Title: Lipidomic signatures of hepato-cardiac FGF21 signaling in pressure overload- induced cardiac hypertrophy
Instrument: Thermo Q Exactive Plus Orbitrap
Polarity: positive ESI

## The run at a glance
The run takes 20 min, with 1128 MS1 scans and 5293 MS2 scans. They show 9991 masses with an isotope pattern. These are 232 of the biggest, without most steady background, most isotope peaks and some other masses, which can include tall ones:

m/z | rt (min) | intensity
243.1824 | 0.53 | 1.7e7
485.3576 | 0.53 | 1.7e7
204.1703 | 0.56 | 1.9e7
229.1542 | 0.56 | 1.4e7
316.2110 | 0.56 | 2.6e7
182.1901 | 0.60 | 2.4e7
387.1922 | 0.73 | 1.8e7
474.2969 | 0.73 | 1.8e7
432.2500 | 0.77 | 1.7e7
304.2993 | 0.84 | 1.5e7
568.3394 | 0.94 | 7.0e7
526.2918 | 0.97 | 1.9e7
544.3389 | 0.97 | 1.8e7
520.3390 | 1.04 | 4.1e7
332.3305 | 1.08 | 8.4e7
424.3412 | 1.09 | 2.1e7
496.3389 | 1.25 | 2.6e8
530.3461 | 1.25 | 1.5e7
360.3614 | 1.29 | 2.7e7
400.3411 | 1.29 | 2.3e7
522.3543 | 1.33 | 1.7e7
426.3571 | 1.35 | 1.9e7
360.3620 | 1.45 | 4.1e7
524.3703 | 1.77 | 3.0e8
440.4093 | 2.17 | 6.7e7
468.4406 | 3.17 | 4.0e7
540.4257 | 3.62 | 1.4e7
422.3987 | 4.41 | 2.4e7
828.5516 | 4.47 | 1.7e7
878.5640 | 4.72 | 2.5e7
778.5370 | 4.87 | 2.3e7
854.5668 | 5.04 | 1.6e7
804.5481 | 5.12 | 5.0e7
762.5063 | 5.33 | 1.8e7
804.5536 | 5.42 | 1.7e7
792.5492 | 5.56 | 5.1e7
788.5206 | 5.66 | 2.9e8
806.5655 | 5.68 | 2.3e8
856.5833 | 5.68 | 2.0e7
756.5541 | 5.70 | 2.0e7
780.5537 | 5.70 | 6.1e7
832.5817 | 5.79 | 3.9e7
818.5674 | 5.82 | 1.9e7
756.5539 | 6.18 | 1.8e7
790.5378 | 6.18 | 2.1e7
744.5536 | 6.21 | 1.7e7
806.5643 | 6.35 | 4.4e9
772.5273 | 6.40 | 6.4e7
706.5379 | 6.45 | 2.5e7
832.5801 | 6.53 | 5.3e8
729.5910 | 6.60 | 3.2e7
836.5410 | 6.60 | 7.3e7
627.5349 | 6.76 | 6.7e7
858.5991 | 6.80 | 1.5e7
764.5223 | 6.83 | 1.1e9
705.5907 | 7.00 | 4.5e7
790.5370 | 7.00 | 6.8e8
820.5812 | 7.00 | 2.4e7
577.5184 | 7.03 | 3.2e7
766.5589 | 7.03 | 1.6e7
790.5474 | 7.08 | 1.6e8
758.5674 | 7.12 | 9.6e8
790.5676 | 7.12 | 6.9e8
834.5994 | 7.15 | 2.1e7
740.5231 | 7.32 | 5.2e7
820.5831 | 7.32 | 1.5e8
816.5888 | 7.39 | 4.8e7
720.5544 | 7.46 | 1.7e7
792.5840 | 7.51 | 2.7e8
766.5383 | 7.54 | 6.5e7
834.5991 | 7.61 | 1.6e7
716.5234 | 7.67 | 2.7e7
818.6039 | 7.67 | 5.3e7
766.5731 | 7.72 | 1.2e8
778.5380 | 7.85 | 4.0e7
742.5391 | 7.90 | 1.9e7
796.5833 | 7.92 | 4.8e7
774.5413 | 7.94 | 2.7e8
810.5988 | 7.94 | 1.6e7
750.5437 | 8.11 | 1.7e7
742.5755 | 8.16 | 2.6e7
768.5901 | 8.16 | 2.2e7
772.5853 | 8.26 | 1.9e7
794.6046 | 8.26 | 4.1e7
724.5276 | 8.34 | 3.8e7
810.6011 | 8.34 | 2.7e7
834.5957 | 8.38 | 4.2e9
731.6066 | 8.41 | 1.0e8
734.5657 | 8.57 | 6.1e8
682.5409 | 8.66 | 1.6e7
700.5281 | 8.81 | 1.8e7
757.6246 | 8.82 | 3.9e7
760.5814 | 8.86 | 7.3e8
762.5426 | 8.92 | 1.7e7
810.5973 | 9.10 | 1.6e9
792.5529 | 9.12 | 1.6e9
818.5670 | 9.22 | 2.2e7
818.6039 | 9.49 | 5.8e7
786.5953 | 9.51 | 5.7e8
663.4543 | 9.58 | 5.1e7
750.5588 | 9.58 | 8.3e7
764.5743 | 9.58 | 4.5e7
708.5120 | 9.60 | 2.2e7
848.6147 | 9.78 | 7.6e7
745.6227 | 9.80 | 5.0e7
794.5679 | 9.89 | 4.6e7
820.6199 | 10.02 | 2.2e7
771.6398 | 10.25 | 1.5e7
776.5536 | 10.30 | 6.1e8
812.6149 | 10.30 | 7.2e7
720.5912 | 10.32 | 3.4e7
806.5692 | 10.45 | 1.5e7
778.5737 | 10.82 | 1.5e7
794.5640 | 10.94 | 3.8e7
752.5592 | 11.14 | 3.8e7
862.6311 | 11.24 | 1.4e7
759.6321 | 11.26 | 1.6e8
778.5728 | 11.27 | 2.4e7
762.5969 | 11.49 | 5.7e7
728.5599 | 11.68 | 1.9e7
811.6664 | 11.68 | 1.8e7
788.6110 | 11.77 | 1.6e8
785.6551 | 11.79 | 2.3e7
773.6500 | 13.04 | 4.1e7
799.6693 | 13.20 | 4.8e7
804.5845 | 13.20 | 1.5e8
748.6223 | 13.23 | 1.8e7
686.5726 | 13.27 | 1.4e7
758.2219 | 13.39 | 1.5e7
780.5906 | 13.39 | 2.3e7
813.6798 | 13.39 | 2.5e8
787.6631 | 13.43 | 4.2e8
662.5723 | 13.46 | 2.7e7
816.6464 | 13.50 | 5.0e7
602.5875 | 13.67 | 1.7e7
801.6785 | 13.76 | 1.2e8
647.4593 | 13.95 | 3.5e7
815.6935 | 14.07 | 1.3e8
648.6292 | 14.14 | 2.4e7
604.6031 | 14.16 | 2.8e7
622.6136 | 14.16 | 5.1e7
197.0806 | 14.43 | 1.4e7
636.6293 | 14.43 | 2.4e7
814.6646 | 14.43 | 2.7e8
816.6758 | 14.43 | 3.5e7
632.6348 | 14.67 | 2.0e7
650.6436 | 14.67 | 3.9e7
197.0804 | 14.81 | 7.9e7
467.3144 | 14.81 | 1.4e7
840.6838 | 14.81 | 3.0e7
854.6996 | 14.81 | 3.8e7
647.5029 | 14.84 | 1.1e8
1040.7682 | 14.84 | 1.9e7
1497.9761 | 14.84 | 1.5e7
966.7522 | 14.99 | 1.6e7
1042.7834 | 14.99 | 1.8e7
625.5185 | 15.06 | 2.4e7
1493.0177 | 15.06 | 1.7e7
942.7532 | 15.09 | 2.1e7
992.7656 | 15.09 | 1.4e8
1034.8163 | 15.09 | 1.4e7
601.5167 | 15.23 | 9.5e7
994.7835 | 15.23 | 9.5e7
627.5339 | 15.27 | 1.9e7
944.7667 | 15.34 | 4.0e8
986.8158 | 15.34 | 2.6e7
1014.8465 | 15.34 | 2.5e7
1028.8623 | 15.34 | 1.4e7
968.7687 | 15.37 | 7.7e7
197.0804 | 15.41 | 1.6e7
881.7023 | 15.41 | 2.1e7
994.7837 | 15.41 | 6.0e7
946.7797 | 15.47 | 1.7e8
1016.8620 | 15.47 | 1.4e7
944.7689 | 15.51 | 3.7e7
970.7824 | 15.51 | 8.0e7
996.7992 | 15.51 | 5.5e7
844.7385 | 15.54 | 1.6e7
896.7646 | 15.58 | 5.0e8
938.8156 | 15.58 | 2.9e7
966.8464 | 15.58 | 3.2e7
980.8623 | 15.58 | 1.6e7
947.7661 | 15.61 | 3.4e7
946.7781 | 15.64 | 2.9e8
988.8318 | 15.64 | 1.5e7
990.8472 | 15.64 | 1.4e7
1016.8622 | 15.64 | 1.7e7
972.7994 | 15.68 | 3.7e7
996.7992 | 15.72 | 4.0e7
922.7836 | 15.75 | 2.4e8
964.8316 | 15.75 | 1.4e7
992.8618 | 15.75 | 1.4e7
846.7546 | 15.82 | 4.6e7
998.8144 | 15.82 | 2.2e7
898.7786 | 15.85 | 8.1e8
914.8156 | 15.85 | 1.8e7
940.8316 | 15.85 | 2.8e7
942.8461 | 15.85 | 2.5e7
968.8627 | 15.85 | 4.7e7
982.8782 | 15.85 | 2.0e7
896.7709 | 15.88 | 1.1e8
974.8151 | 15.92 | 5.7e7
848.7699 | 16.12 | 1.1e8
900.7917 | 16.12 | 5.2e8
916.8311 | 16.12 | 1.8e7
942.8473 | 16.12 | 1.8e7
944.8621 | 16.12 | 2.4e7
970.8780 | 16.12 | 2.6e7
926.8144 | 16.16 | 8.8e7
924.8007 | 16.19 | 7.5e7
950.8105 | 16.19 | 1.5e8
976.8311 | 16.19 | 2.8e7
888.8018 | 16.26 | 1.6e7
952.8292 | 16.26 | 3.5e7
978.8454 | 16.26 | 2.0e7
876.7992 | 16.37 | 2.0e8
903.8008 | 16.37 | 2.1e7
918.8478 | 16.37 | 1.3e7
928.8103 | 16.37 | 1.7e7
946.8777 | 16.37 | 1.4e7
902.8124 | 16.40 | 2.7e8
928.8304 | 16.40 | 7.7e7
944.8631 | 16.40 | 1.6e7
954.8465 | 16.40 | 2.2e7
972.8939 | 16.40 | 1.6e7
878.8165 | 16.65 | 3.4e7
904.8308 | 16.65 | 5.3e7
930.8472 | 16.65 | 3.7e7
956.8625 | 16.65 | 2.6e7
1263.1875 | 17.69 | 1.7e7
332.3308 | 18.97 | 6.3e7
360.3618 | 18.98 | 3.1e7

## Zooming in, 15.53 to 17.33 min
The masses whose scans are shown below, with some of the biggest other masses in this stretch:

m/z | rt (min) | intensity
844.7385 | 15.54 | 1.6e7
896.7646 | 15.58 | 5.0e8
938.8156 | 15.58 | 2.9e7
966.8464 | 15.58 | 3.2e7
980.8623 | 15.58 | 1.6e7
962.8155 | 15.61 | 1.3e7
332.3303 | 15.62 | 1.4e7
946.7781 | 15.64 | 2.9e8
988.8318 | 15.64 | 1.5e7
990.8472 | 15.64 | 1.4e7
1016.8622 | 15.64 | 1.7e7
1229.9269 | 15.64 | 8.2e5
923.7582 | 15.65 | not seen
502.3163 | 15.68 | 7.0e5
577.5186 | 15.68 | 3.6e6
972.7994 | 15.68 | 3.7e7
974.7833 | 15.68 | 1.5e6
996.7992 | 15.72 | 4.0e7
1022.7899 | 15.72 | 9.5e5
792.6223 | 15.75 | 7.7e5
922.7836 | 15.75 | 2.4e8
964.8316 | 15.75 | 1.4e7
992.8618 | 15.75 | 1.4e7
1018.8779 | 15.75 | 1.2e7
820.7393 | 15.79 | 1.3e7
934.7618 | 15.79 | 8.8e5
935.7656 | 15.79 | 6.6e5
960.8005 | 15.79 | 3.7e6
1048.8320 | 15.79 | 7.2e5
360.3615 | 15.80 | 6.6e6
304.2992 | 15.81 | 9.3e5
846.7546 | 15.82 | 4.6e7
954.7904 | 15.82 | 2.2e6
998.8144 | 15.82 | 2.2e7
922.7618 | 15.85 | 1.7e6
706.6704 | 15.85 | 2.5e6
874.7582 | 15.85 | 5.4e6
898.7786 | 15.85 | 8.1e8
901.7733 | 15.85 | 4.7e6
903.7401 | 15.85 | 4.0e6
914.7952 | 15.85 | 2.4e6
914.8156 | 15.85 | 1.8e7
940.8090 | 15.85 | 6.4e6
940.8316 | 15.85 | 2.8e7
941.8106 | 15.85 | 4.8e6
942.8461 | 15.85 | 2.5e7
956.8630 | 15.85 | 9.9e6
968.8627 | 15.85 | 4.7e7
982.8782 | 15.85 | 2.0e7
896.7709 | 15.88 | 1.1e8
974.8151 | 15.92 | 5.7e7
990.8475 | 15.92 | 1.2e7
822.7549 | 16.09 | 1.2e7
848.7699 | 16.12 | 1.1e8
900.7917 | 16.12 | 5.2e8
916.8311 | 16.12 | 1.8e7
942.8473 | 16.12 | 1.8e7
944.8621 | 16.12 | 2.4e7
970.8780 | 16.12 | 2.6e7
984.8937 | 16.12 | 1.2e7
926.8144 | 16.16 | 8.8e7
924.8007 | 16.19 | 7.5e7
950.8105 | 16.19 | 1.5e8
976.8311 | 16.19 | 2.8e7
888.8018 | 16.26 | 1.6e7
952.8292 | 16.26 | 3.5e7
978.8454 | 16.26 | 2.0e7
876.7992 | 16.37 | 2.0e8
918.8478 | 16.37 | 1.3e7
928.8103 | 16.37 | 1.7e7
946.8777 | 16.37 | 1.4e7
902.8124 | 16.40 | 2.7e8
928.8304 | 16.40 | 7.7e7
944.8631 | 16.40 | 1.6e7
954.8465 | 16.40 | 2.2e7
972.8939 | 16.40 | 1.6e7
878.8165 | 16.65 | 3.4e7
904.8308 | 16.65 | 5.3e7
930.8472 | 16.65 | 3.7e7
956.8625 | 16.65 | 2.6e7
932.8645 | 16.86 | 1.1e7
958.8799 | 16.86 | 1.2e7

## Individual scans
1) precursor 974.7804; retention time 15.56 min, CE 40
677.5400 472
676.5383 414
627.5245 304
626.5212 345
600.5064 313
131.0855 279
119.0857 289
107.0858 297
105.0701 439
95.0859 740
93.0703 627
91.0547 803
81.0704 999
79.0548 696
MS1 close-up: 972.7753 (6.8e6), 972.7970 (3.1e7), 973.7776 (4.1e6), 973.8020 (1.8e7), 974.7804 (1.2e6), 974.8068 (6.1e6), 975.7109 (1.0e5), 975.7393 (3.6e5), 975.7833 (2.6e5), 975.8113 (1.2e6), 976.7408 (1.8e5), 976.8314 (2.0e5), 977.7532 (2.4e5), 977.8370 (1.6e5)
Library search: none. No formula scored well. Low-mass fragments fit 131.0855 C10H11+, 119.0857 C9H11+, 107.0858 C8H11+, 105.0701 C8H9+, 95.0859 C7H11+, 93.0703 C7H9+, 91.0547 C7H7+, 81.0704 C6H9+, 79.0548 C6H7+. Often a marker: 91.0547 (benzyl or tropylium); isomers are possible. The spectrum may be mixed.

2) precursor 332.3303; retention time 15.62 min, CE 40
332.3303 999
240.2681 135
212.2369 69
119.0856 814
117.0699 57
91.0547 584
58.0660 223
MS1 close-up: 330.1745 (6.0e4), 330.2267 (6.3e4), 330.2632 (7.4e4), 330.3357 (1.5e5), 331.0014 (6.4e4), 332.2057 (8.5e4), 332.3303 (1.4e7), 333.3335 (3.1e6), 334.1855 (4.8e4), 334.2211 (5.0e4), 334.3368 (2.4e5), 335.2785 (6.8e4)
Tentative composition C23H42N+. (p = 0.79).
Chance of each structure for C23H42N [M]+:
- dodecyl-[(4-ethylphenyl)methyl]-dimethylazanium, CCCCCCCCCCCC[N+](C)(C)Cc1ccc(CC)cc1 0.27
- Benzyl-dimethyl-tetradecylammonium, CCCCCCCCCCCCCC[N+](C)(C)Cc1ccccc1 0.08
- dodecyl-dimethyl-(1-phenylpropan-2-yl)azanium, CCCCCCCCCCCC[N+](C)(C)C(C)Cc1ccccc1 0.06
- none of these 0.59
Assigned peaks:
- 58.0660 = C3H8N+
- 91.0547 = C7H7+
- 117.0699 = C9H9+
- 119.0856 = C9H11+
- 212.2369 = C14H30N+
- 240.2681 = C16H34N+
- 332.3303 = precursor

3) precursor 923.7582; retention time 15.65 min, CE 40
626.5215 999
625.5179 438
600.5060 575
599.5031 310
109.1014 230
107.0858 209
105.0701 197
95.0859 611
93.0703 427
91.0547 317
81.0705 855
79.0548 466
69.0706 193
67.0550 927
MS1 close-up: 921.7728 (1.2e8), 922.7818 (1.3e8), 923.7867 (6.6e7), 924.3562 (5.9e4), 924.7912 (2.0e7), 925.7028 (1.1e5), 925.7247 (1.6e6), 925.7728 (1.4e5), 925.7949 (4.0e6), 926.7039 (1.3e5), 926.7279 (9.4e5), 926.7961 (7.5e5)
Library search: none. No formula scored well. Low-mass fragments fit 109.1014 C8H13+, 107.0858 C8H11+, 105.0701 C8H9+, 95.0859 C7H11+, 93.0703 C7H9+, 91.0547 C7H7+, 81.0705 C6H9+, 79.0548 C6H7+, 69.0706 C5H9+, 67.0550 C5H7+. Often a marker: 91.0547 (benzyl or tropylium); isomers are possible.

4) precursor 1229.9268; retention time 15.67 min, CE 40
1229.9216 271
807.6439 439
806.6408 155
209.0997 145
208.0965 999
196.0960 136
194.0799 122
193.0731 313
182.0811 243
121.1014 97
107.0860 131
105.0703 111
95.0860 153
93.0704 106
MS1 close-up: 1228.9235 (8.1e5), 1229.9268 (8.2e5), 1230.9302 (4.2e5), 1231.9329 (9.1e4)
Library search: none. No formula scored well. Low-mass fragments fit 121.1014 C9H13+, 107.0860 C8H11+, 105.0703 C8H9+, 95.0860 C7H11+, 93.0704 C7H9+.

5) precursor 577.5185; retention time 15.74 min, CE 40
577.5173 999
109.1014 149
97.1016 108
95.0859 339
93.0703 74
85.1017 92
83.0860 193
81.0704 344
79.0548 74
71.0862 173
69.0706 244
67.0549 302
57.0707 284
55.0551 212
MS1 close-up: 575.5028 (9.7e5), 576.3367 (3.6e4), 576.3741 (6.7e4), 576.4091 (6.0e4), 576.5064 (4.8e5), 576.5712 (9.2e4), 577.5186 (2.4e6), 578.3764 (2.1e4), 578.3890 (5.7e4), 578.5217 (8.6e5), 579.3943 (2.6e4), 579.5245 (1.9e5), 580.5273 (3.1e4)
Ion formula C37H69O4+; adduct and structure open. (p = 1.00). Likely class: Glycerolipids.
Assigned peaks:
- 55.0551 = C4H7+
- 57.0707 = C4H9+
- 67.0549 = C5H7+
- 69.0706 = C5H9+
- 71.0862 = C5H11+
- 79.0548 = C6H7+
- 81.0704 = C6H9+
- 83.0860 = C6H11+
- 85.1017 = C6H13+
- 93.0703 = C7H9+
- 95.0859 = C7H11+
- 97.1016 = C7H13+
- 109.1014 = C8H13+
- 577.5173 = precursor

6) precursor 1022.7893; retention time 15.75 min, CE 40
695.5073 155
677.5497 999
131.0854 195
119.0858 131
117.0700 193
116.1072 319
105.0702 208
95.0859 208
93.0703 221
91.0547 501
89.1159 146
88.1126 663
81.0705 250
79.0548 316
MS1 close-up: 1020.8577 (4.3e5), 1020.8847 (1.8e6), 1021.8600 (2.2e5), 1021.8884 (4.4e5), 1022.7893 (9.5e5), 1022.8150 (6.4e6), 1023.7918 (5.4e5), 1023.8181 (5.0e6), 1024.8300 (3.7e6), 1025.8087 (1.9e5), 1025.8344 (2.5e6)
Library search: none. No formula scored well. Low-mass fragments fit 131.0854 C10H11+, 119.0858 C9H11+, 117.0700 C9H9+, 105.0702 C8H9+, 95.0859 C7H11+, 93.0703 C7H9+, 91.0547 C7H7+, 88.1126 C5H14N+, 81.0705 C6H9+, 79.0548 C6H7+. Often a marker: 91.0547 (benzyl or tropylium); isomers are possible. The spectrum may be mixed.

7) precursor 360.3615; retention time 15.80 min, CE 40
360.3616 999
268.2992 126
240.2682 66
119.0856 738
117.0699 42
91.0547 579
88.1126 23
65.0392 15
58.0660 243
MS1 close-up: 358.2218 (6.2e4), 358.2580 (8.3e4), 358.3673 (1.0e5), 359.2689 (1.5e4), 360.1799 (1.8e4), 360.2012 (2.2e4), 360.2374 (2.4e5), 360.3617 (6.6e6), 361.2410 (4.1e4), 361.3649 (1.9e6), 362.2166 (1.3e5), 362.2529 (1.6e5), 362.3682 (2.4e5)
Ion formula C25H46N+; adduct and structure open. (p = 1.00). Likely class: Benzene and substituted derivatives.
Assigned peaks:
- 58.0660 = C3H8N+
- 91.0547 = C7H7+
- 117.0699 = C9H9+
- 119.0856 = C9H11+
- 240.2682 = C16H34N+
- 268.2992 = C18H38N+
- 360.3616 = precursor

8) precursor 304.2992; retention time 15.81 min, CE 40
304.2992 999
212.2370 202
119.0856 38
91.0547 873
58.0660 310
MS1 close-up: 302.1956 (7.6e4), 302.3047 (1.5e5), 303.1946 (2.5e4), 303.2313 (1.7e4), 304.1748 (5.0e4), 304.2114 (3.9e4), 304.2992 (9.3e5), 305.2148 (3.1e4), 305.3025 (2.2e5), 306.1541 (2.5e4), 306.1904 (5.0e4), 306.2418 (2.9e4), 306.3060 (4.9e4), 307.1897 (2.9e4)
[M]+ of C21H38N: Benzododecinium, CCCCCCCCCCCC[N+](C)(C)Cc1ccccc1, or an isomer much like it. (p = 0.97). Likely class: Benzene and substituted derivatives.
Assigned peaks:
- 58.0660 = C3H8N+
- 91.0547 = C7H7+
- 119.0856 = C9H11+
- 212.2370 = C14H30N+
- 304.2992 = precursor

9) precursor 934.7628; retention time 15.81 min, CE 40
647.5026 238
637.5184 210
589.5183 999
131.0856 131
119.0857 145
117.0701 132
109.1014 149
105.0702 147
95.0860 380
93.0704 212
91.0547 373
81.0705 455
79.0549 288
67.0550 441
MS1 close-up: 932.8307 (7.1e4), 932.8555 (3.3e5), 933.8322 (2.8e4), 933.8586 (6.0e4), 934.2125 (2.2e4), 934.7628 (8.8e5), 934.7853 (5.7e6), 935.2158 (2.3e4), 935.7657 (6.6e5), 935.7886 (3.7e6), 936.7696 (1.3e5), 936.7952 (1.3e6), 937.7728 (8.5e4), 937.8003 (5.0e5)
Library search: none. No formula scored well. Low-mass fragments fit 131.0856 C10H11+, 119.0857 C9H11+, 117.0701 C9H9+, 109.1014 C8H13+, 105.0702 C8H9+, 95.0860 C7H11+, 93.0704 C7H9+, 91.0547 C7H7+, 81.0705 C6H9+, 79.0549 C6H7+, 67.0550 C5H7+. Often a marker: 91.0547 (benzyl or tropylium); isomers are possible. The spectrum may be mixed.

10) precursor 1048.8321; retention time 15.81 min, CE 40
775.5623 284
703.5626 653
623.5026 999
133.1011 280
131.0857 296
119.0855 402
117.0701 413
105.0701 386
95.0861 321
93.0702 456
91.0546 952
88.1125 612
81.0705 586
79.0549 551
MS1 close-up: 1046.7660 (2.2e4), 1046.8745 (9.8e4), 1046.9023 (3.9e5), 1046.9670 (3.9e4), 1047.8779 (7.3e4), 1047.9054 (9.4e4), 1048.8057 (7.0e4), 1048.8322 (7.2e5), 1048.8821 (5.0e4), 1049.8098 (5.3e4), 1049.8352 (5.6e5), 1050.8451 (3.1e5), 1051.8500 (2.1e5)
Tentative composition C69H110NO6+. (p = 0.89).
Assigned peaks:
- 79.0549 = C6H7+
- 81.0705 = C6H9+
- 91.0546 = C7H7+
- 93.0702 = C7H9+
- 95.0861 = C7H11+
- 105.0701 = C8H9+
- 117.0701 = C9H9+
- 119.0855 = C9H11+
- 131.0857 = C10H11+
- 133.1011 = C10H13+
- 623.5026 = C41H67O4+

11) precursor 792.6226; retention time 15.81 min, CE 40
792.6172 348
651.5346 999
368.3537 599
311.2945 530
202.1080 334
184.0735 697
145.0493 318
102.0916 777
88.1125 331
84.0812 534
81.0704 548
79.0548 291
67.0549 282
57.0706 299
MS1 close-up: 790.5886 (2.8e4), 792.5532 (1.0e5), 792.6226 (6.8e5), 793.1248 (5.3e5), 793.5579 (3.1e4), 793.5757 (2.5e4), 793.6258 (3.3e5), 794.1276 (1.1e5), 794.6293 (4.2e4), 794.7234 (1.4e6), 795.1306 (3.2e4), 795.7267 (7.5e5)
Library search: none. No formula scored well. Low-mass fragments fit 88.1125 C5H14N+, 84.0812 C5H10N+, 81.0704 C6H9+, 79.0548 C6H7+, 67.0549 C5H7+, 57.0706 C4H9+. Often a marker: 84.0812 (lysine or pipecolate immonium); isomers are possible.

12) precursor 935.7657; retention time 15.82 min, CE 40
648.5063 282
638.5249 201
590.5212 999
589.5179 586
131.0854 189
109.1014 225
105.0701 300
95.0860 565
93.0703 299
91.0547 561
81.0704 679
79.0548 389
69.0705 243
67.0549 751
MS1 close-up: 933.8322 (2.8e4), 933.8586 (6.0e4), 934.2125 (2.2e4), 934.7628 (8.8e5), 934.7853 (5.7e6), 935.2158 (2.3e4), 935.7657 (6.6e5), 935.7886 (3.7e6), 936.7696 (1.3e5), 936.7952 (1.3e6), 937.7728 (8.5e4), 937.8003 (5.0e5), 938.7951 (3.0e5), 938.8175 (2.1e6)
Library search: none. No formula scored well. Low-mass fragments fit 131.0854 C10H11+, 109.1014 C8H13+, 105.0701 C8H9+, 95.0860 C7H11+, 93.0703 C7H9+, 91.0547 C7H7+, 81.0704 C6H9+, 79.0548 C6H7+, 69.0705 C5H9+, 67.0549 C5H7+. Often a marker: 91.0547 (benzyl or tropylium); isomers are possible. The spectrum may be mixed.

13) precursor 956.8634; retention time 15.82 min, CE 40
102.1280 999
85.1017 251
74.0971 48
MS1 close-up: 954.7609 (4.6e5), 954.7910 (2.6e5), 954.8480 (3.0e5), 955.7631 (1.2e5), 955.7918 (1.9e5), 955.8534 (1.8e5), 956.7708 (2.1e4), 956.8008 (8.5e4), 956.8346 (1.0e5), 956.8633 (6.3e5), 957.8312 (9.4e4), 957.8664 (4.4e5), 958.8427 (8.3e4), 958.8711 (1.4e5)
Tentative composition C61H114NO6+. (p = 0.88).
Assigned peaks:
- 85.1017 = C6H13+

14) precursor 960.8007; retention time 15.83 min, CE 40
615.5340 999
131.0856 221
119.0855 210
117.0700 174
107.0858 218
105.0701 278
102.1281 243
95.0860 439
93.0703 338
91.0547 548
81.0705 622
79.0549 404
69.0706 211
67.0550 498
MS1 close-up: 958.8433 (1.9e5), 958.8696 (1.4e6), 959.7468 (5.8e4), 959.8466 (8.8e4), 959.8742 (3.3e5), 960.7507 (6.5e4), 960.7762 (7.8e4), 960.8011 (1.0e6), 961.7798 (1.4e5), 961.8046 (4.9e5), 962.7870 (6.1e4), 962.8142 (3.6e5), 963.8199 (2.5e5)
Tentative composition C62H106NO6+. (p = 0.77).
Assigned peaks:
- 67.0550 = C5H7+
- 69.0706 = C5H9+
- 79.0549 = C6H7+
- 81.0705 = C6H9+
- 91.0547 = C7H7+
- 93.0703 = C7H9+
- 95.0860 = C7H11+
- 105.0701 = C8H9+
- 107.0858 = C8H11+
- 117.0700 = C9H9+
- 119.0855 = C9H11+
- 131.0856 = C10H11+
- 615.5340 = C40H71O4+

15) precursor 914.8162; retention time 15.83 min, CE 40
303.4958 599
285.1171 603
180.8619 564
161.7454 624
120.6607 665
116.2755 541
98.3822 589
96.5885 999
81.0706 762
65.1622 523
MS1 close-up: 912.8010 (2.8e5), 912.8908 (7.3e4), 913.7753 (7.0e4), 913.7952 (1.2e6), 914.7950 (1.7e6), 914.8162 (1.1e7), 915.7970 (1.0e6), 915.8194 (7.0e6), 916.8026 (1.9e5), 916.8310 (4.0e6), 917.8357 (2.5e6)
Tentative composition C58H108NO6+. Some main peaks are unassigned, so the spectrum may be mixed.

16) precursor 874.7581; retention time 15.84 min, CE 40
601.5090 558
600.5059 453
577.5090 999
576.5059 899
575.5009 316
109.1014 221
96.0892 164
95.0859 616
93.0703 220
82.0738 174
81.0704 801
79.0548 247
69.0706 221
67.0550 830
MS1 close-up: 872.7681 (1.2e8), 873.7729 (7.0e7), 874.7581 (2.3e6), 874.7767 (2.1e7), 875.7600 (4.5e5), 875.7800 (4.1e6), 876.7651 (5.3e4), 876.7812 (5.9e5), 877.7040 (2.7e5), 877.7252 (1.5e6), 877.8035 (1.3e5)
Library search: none. No formula scored well. Low-mass fragments fit 109.1014 C8H13+, 95.0859 C7H11+, 93.0703 C7H9+, 81.0704 C6H9+, 79.0548 C6H7+, 69.0706 C5H9+, 67.0550 C5H7+. The spectrum may be mixed.

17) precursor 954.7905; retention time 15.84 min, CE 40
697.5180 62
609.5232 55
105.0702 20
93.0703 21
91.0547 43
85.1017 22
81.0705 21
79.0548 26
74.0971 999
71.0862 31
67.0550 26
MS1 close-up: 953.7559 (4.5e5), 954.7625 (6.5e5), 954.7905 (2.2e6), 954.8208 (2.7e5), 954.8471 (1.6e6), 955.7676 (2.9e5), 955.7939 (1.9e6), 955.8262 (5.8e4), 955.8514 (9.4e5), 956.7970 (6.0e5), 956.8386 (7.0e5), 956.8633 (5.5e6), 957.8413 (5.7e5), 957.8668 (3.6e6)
Tentative composition C58H109KNO6+. This ion alone may not settle the call. (p = 0.67) The spectrum may be mixed.
Assigned peaks:
- 74.0971 = C4H12N+
- 91.0547 = C7H7+
- 609.5232 = C36H74KO4+
- 697.5180 = C42H74KO5+

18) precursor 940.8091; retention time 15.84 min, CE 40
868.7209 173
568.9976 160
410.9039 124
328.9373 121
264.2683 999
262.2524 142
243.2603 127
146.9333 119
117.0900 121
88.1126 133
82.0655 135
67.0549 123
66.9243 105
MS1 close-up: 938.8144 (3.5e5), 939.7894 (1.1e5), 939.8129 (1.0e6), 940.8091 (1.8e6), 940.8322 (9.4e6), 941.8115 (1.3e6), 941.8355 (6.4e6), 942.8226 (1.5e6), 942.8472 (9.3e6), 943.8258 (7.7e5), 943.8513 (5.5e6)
Tentative composition C60H108NO6+. What was isolated is the M+2 isotope of that ion. (p = 0.51) The spectrum may be mixed.

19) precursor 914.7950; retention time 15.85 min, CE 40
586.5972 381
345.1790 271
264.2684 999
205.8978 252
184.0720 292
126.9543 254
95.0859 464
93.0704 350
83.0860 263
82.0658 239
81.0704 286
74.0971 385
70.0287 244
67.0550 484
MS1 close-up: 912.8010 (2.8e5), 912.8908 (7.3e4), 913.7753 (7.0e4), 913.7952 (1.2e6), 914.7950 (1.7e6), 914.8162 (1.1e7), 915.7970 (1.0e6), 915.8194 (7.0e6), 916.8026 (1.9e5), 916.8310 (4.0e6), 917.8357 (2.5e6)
Tentative composition C58H106NO6+. What was isolated is the M+2 isotope of that ion. (p = 0.81) The spectrum may be mixed.

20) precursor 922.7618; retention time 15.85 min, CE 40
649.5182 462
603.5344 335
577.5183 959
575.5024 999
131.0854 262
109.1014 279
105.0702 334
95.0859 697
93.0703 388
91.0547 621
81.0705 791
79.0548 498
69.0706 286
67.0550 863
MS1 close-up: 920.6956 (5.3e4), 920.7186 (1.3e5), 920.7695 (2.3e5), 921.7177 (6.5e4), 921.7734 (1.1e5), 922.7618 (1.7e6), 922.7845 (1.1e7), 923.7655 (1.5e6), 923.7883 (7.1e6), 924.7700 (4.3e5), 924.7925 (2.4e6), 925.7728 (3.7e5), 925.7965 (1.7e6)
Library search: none. No formula scored well. Low-mass fragments fit 131.0854 C10H11+, 109.1014 C8H13+, 105.0702 C8H9+, 95.0859 C7H11+, 93.0703 C7H9+, 91.0547 C7H7+, 81.0705 C6H9+, 79.0548 C6H7+, 69.0706 C5H9+, 67.0550 C5H7+. Often a marker: 91.0547 (benzyl or tropylium); isomers are possible. The spectrum may be mixed.

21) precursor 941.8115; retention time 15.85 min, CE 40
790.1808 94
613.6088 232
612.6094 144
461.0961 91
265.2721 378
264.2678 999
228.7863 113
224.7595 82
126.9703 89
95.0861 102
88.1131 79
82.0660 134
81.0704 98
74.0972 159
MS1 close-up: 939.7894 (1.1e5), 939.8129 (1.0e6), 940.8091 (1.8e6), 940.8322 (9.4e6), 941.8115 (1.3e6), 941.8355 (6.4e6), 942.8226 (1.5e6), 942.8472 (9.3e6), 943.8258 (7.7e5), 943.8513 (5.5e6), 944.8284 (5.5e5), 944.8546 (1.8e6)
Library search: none. No formula scored well. Low-mass fragments fit 95.0861 C7H11+, 88.1131 C5H14N+, 82.0660 C5H8N+, 81.0704 C6H9+, 74.0972 C4H12N+. The spectrum may be mixed.

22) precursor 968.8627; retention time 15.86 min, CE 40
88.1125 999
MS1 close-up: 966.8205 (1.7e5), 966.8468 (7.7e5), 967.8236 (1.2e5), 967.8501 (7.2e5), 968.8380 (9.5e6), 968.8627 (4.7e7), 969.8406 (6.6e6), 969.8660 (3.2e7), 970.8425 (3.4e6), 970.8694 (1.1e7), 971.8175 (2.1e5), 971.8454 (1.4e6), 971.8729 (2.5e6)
Tentative composition C62H114NO6+. (p = 0.82) Likely class: Glycerolipids.

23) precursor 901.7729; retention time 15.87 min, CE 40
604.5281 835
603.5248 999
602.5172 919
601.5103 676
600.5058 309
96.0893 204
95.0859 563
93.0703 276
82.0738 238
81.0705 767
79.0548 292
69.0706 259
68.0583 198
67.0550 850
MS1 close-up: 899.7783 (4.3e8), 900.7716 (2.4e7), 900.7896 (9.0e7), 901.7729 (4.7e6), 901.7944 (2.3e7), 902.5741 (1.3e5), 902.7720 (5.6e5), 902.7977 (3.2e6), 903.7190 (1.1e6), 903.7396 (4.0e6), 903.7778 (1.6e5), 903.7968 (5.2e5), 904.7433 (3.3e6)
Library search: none. No formula scored well. Low-mass fragments fit 95.0859 C7H11+, 93.0703 C7H9+, 81.0705 C6H9+, 79.0548 C6H7+, 69.0706 C5H9+, 67.0550 C5H7+. The spectrum may be mixed.

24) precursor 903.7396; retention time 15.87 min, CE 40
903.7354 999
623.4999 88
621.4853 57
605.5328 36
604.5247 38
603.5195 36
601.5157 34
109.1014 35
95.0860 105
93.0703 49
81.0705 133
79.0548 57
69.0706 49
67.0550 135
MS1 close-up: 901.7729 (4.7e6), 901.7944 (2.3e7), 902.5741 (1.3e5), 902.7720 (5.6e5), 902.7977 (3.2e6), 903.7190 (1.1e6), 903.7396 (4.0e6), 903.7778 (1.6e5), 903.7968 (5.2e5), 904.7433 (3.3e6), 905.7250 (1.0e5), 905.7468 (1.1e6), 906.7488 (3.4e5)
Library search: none. No formula scored well. Low-mass fragments fit 109.1014 C8H13+, 95.0860 C7H11+, 93.0703 C7H9+, 81.0705 C6H9+, 79.0548 C6H7+, 69.0706 C5H9+, 67.0550 C5H7+.

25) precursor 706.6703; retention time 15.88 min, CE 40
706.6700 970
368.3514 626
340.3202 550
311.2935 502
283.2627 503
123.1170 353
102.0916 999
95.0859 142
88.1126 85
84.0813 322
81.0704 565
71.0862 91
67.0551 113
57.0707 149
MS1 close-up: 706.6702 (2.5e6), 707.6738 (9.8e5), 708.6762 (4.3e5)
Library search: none. Candidate ion formulas, none certain: C45H88NO4+ 0.88. If C45H88NO4+: assigned ions: 368.3514 C23H46NO2+, 340.3202 C21H42NO2+, 311.2935 C20H39O2+, 283.2627 C18H35O2+, 123.1170 C9H15+, 95.0859 C7H11+, 81.0704 C6H9+, 71.0862 C5H11+, 67.0551 C5H7+, 57.0707 C4H9+.

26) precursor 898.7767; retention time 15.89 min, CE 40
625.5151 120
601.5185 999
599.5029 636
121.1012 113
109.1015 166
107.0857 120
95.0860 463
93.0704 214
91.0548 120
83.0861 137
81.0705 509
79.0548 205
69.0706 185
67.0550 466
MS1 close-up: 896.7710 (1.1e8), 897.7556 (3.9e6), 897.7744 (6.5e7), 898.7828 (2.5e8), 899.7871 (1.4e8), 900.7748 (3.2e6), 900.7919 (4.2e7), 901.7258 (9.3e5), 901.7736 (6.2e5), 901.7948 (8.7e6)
Tentative composition C57H102NO6+.

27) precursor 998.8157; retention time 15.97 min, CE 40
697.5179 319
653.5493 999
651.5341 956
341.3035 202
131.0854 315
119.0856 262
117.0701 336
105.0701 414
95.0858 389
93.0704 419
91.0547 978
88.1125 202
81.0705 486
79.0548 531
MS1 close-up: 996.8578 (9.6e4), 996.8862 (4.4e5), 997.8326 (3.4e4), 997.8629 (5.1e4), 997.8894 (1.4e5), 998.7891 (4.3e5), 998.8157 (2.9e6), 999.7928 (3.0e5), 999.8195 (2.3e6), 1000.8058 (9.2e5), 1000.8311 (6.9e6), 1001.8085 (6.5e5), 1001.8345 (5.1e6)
Ion formula C65H108NO6+; adduct and structure open. (p = 0.99). Likely class: Glycerolipids.
Assigned peaks:
- 79.0548 = C6H7+
- 81.0705 = C6H9+
- 91.0547 = C7H7+
- 93.0704 = C7H9+
- 95.0858 = C7H11+
- 105.0701 = C8H9+
- 117.0701 = C9H9+
- 119.0856 = C9H11+
- 131.0854 = C10H11+
- 651.5341 = C43H71O4+
- 653.5493 = C43H73O4+
- 697.5179 = C47H69O4+

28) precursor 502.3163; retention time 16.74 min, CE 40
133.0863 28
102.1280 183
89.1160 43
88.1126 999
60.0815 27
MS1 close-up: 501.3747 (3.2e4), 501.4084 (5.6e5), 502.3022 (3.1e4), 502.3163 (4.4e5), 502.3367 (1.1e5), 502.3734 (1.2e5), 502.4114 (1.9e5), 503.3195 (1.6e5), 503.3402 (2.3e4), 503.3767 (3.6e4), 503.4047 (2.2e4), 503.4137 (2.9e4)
Tentative composition C29H44NO6+. The call may need more than this one scan. (p = 0.77) The spectrum may be mixed.

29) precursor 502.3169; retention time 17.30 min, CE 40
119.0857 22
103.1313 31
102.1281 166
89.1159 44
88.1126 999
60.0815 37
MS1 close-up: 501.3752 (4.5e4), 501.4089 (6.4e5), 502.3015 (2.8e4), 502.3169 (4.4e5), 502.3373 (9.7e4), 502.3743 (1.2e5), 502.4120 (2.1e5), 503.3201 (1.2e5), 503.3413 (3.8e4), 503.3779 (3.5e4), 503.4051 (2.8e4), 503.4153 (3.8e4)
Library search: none. Candidate ion formulas, none certain: C29H44NO6+ 0.42. Low-mass fragments fit 102.1281 C6H16N+, 88.1126 C5H14N+. The spectrum may be mixed.

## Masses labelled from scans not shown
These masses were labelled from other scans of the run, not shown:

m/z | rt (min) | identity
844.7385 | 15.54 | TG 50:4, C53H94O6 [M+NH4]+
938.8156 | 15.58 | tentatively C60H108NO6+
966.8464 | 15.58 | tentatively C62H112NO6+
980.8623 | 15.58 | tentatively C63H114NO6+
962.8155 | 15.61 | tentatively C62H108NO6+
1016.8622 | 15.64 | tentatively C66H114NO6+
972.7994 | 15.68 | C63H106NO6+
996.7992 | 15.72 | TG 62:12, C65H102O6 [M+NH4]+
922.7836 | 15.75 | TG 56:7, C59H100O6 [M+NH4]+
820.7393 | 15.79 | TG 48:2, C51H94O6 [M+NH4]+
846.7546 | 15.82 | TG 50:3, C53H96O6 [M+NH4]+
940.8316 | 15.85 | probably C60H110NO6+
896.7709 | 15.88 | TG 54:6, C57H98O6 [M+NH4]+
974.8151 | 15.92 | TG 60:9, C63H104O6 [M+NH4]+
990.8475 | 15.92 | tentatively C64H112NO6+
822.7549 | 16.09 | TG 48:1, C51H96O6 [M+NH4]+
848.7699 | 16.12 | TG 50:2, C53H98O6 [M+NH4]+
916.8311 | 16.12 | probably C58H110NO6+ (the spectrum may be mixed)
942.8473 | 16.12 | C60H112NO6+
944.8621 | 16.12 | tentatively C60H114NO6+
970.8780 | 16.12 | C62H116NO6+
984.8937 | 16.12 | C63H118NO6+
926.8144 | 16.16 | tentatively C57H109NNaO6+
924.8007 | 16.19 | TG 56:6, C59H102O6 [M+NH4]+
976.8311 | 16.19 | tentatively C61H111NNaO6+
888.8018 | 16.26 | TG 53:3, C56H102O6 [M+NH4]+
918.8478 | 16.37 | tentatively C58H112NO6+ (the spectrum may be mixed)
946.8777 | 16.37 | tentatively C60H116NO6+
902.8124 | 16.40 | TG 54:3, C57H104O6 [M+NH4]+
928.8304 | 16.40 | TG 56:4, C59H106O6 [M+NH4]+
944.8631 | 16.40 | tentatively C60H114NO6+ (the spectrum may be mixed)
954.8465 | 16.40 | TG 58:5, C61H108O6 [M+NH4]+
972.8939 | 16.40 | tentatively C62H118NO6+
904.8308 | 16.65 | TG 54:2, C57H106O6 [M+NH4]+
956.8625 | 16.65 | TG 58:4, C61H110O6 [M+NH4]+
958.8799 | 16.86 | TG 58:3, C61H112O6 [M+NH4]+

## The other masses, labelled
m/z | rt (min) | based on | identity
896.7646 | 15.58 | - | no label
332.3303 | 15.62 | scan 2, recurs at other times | tentatively C23H42N+ (perhaps background, or a peak's tail)
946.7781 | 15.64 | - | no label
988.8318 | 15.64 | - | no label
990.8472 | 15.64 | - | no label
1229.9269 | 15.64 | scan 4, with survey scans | probably an isotope peak of 1228.9237
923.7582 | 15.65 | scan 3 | no label
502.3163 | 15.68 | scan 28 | tentatively C29H44NO6+ (the spectrum may be mixed)
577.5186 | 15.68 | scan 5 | C37H69O4+
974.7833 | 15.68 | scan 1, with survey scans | probably an isotope peak of 973.7789
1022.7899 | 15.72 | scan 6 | no label
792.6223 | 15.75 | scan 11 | no label
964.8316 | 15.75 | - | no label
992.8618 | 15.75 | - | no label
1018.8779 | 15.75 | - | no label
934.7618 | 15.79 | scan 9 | no label
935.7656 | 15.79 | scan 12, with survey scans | probably an isotope peak of 934.7618
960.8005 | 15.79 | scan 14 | tentatively C62H106NO6+
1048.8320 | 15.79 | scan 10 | tentatively C69H110NO6+
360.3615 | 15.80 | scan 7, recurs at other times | C25H46N+ (perhaps background, or a peak's tail)
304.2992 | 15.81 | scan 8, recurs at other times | Benzododecinium or an isomer, C21H38N [M]+, usually a lab contaminant (perhaps background, or a peak's tail)
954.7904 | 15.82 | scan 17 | tentatively C58H109KNO6+ (the spectrum may be mixed)
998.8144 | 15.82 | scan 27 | C65H108NO6+
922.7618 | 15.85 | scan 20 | no label
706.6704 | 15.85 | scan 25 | no label
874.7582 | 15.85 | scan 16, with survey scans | probably an isotope peak of 872.7690
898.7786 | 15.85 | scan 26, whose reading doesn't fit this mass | no label
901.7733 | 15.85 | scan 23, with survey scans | probably an isotope peak of 898.7786
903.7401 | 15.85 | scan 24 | no label
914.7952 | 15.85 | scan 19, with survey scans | probably an isotope peak of 913.7944
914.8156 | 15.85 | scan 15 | tentatively C58H108NO6+ (the spectrum may be mixed)
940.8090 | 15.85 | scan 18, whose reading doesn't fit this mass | no label
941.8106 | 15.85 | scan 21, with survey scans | probably an isotope peak of 939.8154
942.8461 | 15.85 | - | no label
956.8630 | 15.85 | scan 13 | tentatively C61H114NO6+
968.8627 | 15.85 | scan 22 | tentatively C62H114NO6+
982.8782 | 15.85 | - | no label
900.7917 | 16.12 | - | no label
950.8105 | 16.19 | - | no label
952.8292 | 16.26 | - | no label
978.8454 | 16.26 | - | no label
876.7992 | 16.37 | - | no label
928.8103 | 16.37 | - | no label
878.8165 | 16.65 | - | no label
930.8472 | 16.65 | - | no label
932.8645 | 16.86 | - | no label